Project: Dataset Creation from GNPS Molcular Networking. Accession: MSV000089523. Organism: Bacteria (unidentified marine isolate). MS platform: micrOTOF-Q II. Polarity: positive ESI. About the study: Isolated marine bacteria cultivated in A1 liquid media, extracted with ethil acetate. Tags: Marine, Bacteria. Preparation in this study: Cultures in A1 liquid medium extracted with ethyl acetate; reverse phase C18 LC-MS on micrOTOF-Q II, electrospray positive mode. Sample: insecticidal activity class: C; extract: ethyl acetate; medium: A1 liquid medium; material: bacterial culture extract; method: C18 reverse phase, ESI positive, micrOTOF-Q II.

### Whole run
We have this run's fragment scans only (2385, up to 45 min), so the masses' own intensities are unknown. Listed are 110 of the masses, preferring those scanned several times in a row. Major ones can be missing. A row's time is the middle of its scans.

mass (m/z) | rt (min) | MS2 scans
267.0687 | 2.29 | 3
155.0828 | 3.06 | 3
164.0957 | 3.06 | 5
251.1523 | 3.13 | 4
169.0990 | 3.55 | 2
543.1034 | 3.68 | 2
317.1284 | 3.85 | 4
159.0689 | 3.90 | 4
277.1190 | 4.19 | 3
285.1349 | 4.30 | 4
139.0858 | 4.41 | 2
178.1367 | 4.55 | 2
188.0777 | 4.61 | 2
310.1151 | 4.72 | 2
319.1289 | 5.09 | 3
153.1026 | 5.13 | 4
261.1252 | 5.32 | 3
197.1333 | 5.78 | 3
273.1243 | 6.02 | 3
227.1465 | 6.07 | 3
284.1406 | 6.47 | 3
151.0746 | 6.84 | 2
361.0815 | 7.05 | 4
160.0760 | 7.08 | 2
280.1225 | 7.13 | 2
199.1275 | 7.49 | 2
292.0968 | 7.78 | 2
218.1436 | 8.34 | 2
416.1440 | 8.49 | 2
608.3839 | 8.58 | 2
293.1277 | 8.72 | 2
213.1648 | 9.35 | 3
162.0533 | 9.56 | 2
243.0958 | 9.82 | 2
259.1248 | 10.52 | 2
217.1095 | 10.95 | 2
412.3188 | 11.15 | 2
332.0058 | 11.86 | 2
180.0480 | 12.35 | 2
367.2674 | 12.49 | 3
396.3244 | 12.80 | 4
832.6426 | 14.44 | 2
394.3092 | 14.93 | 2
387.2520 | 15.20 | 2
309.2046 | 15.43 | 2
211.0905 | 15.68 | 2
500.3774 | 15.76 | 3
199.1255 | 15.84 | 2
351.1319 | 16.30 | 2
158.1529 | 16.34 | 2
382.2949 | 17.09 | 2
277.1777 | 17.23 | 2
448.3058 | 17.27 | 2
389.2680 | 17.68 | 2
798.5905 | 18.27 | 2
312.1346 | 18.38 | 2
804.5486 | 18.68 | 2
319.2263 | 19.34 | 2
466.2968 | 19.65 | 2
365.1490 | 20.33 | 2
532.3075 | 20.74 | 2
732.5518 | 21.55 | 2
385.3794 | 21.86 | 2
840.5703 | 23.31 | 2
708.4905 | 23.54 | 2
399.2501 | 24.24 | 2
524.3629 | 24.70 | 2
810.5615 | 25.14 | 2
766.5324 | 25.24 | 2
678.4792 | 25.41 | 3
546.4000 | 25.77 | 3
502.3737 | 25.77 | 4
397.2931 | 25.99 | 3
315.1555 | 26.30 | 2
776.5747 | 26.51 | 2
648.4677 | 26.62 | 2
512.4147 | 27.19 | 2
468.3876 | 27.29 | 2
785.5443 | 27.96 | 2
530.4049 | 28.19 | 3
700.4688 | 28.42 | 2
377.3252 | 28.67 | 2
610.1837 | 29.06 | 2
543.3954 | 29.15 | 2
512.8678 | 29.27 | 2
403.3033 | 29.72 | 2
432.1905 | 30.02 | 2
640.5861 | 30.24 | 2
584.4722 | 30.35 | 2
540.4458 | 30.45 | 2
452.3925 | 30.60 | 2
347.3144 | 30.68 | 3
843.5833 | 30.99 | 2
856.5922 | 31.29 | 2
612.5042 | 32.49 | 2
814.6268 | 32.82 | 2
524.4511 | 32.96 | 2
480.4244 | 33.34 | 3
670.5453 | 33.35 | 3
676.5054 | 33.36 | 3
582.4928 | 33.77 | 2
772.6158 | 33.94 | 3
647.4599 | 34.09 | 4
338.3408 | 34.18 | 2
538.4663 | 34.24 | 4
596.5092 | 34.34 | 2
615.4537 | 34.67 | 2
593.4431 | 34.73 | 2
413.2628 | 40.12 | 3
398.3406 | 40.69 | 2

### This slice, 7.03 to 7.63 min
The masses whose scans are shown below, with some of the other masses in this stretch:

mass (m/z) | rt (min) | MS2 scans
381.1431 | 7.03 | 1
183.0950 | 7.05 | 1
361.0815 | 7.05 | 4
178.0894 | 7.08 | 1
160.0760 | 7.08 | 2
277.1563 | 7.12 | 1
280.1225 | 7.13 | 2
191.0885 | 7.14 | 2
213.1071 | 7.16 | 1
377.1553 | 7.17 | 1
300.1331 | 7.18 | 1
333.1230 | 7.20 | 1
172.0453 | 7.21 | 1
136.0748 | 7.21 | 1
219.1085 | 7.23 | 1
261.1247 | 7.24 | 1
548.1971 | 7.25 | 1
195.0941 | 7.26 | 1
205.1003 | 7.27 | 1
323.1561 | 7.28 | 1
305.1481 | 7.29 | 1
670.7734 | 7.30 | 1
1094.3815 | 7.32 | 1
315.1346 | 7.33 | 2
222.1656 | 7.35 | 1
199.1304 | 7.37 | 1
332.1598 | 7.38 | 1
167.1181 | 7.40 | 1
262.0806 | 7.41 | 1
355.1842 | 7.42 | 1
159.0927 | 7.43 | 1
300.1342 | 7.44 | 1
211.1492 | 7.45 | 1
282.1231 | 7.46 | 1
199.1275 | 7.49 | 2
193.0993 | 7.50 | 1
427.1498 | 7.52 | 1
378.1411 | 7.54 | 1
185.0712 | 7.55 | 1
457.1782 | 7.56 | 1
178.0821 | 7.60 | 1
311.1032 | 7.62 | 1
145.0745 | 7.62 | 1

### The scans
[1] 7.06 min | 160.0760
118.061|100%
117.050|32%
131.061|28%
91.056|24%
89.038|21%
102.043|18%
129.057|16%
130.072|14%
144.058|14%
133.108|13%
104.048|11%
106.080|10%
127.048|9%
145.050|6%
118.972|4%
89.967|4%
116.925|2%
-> Best ion formula, uncertain: C10H10NO+. Much of the strong signal is not assigned to this ion.

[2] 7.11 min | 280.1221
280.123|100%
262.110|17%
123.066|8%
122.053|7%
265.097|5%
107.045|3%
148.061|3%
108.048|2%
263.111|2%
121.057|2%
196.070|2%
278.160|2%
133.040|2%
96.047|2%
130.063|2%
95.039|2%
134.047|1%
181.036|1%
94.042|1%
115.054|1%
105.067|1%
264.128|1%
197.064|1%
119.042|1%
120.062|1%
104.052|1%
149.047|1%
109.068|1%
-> Precursor loses H2O to 262.110. By mass alone: 115.054 C9H7+.

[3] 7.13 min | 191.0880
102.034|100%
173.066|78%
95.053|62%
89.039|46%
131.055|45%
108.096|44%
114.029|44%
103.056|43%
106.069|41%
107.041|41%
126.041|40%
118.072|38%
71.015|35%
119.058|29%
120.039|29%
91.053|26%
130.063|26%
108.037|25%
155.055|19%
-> By mass alone: 89.039 C7H5+.

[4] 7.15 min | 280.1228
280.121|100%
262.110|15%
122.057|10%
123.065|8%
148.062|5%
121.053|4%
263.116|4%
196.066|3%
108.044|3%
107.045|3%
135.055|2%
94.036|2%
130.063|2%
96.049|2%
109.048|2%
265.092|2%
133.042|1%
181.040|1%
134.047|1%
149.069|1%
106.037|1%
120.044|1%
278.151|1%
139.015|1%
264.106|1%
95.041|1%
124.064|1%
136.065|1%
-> Precursor loses H2O to 262.110. By mass alone: 108.044 C6H6NO+.

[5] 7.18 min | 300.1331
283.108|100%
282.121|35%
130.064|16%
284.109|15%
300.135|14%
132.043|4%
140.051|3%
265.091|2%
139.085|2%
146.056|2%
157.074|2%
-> C16H18N3O3+ fits the precursor's mass; [M+H]+ of C16H17N3O3. Structure not assigned.
Annotated peaks: m/z 300.135 C16H18N3O3+ precursor; m/z 283.108 C16H15N2O3+ (NH3 lost); m/z 282.121 C16H16N3O2+ (H2O lost); m/z 132.043 C8H6NO+; m/z 130.064 C9H8N+

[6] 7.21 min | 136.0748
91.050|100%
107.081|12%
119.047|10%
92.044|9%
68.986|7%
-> Precursor loses NH3 to 119.047.

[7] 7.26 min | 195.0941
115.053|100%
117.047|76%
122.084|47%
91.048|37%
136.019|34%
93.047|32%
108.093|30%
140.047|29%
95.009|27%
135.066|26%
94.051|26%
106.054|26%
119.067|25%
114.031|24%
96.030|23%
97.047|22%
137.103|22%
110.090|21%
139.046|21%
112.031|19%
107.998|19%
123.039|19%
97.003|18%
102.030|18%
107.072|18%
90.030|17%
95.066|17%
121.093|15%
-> Precursor loses C3H9N to 136.019, C2H2O3 to 121.093, C6H6 to 117.047. Candidate ion formulas, none certain: C10H15N2S+, score 0.08.

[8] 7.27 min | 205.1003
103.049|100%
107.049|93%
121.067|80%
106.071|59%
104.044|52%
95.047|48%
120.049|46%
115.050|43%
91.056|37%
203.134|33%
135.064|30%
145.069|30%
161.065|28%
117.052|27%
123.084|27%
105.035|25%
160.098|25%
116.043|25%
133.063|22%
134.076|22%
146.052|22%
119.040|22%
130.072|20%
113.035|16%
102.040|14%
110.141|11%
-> By mass alone: 103.049 C3H7N2O2+.

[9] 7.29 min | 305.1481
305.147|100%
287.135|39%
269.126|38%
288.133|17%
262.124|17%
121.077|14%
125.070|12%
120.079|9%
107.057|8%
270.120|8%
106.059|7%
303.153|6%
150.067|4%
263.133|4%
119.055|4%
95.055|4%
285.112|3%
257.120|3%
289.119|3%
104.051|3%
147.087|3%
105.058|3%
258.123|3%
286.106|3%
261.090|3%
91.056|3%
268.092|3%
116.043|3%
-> Precursor loses H2O to 287.135, 2 H2O to 269.126.

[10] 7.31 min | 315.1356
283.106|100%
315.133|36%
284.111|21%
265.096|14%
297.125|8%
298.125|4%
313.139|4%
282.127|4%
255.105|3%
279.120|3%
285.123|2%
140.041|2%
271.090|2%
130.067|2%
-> Candidate ion formulas, none certain: C17H19N2O4+, score 0.37.

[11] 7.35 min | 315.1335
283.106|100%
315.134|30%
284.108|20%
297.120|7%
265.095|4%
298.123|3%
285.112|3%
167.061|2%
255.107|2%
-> Ion C17H19N2O4+, likely [M+H]+ of C17H18N2O4; structure open. Likely class: Harmala alkaloids.
Annotated peaks: m/z 315.134 C17H19N2O4+ precursor; m/z 283.106 C16H15N2O3+ (CH4O lost)

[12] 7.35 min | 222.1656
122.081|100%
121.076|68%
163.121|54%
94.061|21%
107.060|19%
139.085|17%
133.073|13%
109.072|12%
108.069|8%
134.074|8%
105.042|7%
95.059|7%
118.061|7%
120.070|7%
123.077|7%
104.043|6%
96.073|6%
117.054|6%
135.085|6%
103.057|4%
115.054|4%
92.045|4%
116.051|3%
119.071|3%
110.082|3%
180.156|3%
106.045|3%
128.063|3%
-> Unknown.

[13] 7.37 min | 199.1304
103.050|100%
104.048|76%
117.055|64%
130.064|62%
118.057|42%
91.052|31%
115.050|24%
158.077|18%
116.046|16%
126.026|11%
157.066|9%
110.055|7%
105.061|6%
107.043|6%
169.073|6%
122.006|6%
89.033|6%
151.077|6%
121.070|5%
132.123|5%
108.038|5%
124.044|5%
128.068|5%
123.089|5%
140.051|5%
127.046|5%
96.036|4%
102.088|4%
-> No confident match or formula.

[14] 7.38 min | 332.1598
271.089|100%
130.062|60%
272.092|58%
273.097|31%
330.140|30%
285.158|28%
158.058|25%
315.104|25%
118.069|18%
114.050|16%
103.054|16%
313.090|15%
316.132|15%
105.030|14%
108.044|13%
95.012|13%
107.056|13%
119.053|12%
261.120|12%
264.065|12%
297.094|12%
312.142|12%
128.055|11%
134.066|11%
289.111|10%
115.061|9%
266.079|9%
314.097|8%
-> Best ion formula, uncertain: C17H22N3O4+. Another ion of the same compound would help confirm this.

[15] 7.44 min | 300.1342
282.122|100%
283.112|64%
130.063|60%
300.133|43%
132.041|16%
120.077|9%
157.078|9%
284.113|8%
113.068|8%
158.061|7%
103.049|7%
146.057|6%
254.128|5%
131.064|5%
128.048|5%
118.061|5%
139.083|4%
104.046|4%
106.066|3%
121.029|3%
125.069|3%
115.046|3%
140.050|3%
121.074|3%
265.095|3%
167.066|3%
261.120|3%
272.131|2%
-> Ion C16H18N3O3+, likely [M+H]+ of C16H17N3O3; structure open.
Ranked candidates for C16H17N3O3 [M+H]+: 48% O=C1C2CC3(O)c4ccccc4NC3N2C(=O)C2CCCN12; 52% something else
Annotated peaks: m/z 300.133 C16H18N3O3+ precursor; m/z 282.122 C16H16N3O2+ (H2O lost); m/z 254.128 C15H16N3O+ (CH2O2 lost); m/z 128.048 C9H6N+; m/z 120.077 C3H10N3O2+; m/z 118.061 C3H8N3O2+; m/z 103.049 C3H7N2O2+

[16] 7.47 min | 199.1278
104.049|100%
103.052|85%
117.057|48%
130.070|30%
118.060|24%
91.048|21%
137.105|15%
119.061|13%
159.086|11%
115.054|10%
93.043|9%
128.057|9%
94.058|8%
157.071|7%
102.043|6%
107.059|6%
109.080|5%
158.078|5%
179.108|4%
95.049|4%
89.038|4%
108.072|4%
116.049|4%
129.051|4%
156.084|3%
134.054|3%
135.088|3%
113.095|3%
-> No confident match or formula.

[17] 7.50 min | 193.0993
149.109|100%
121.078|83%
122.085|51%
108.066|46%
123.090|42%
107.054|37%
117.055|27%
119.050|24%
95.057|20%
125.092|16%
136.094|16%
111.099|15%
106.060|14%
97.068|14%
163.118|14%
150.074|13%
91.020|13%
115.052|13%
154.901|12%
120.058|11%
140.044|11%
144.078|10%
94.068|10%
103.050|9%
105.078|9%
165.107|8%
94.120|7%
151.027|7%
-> Precursor loses CO2 to 149.109, C6H6 to 115.052. Candidate ion formulas, none certain: C8H18O3P+, score 0.08.

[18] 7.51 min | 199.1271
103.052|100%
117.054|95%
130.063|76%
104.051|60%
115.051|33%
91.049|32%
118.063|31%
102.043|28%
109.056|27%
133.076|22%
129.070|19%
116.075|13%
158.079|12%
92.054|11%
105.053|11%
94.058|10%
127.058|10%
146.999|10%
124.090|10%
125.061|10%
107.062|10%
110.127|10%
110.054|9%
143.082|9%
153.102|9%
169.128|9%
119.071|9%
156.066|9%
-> Unknown.

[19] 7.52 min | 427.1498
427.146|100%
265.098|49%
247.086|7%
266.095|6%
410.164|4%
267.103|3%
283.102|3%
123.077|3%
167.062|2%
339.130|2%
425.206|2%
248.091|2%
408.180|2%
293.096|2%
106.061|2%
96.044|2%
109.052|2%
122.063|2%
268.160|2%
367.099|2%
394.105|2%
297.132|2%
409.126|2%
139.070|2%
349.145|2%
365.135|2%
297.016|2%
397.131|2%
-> Precursor loses C6H10O5 to 265.098, C6H12O6 to 247.086.

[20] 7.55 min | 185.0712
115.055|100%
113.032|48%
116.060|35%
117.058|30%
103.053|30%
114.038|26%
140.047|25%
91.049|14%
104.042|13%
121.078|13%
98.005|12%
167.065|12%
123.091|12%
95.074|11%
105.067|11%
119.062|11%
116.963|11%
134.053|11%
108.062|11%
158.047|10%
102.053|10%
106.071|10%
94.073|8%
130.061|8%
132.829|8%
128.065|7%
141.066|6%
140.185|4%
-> Ion C11H9N2O+, likely [M+H]+ of C11H8N2O; structure open. Much of the strong signal is not assigned to this ion.

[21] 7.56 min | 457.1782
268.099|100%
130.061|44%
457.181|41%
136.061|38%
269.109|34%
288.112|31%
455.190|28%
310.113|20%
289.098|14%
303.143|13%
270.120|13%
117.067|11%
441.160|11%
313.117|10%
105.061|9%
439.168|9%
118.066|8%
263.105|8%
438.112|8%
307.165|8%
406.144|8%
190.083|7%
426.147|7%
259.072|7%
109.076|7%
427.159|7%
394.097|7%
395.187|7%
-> By mass alone: 109.076 C6H9N2+. Candidate ion formulas, none certain: C24H29N2O5S+, score 0.36.

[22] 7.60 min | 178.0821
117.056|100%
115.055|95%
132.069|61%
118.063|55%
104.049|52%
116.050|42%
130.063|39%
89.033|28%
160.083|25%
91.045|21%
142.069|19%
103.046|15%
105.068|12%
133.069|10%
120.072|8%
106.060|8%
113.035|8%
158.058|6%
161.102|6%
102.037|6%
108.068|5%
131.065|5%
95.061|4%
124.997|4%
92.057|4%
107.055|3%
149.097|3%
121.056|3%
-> By mass alone: 104.049 C7H6N+.

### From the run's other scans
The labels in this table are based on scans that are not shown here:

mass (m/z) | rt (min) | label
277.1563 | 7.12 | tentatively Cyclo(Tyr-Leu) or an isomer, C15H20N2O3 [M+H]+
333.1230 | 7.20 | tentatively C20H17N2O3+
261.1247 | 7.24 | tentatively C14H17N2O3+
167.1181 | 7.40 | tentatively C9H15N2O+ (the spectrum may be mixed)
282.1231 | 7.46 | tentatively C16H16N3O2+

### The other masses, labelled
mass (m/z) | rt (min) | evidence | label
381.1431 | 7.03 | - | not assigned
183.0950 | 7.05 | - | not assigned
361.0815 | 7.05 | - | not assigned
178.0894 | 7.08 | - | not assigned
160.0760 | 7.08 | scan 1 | tentatively C10H10NO+ (the spectrum may be mixed)
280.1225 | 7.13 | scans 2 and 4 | not assigned
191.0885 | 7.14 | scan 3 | not assigned
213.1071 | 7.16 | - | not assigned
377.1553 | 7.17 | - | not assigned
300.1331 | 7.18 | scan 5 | probably C16H17N3O3 [M+H]+
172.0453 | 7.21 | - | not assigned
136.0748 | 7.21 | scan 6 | not assigned
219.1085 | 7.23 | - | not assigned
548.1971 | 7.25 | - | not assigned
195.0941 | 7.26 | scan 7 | not assigned
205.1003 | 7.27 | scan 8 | not assigned
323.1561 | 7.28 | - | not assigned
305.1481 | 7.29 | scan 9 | not assigned
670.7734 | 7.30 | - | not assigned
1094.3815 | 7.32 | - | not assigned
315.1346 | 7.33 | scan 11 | probably C17H18N2O4 [M+H]+
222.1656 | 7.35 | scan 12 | not assigned
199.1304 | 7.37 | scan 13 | not assigned
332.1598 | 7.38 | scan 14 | tentatively C17H22N3O4+
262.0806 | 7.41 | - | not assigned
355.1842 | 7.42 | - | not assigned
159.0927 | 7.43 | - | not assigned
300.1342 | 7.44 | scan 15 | probably C16H17N3O3 [M+H]+
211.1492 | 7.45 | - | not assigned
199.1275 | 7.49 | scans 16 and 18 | not assigned
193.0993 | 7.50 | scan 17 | not assigned
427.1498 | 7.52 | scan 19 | not assigned
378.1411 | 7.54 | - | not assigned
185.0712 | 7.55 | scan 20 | probably C11H8N2O [M+H]+ (the spectrum may be mixed)
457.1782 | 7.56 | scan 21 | not assigned
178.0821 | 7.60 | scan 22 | not assigned
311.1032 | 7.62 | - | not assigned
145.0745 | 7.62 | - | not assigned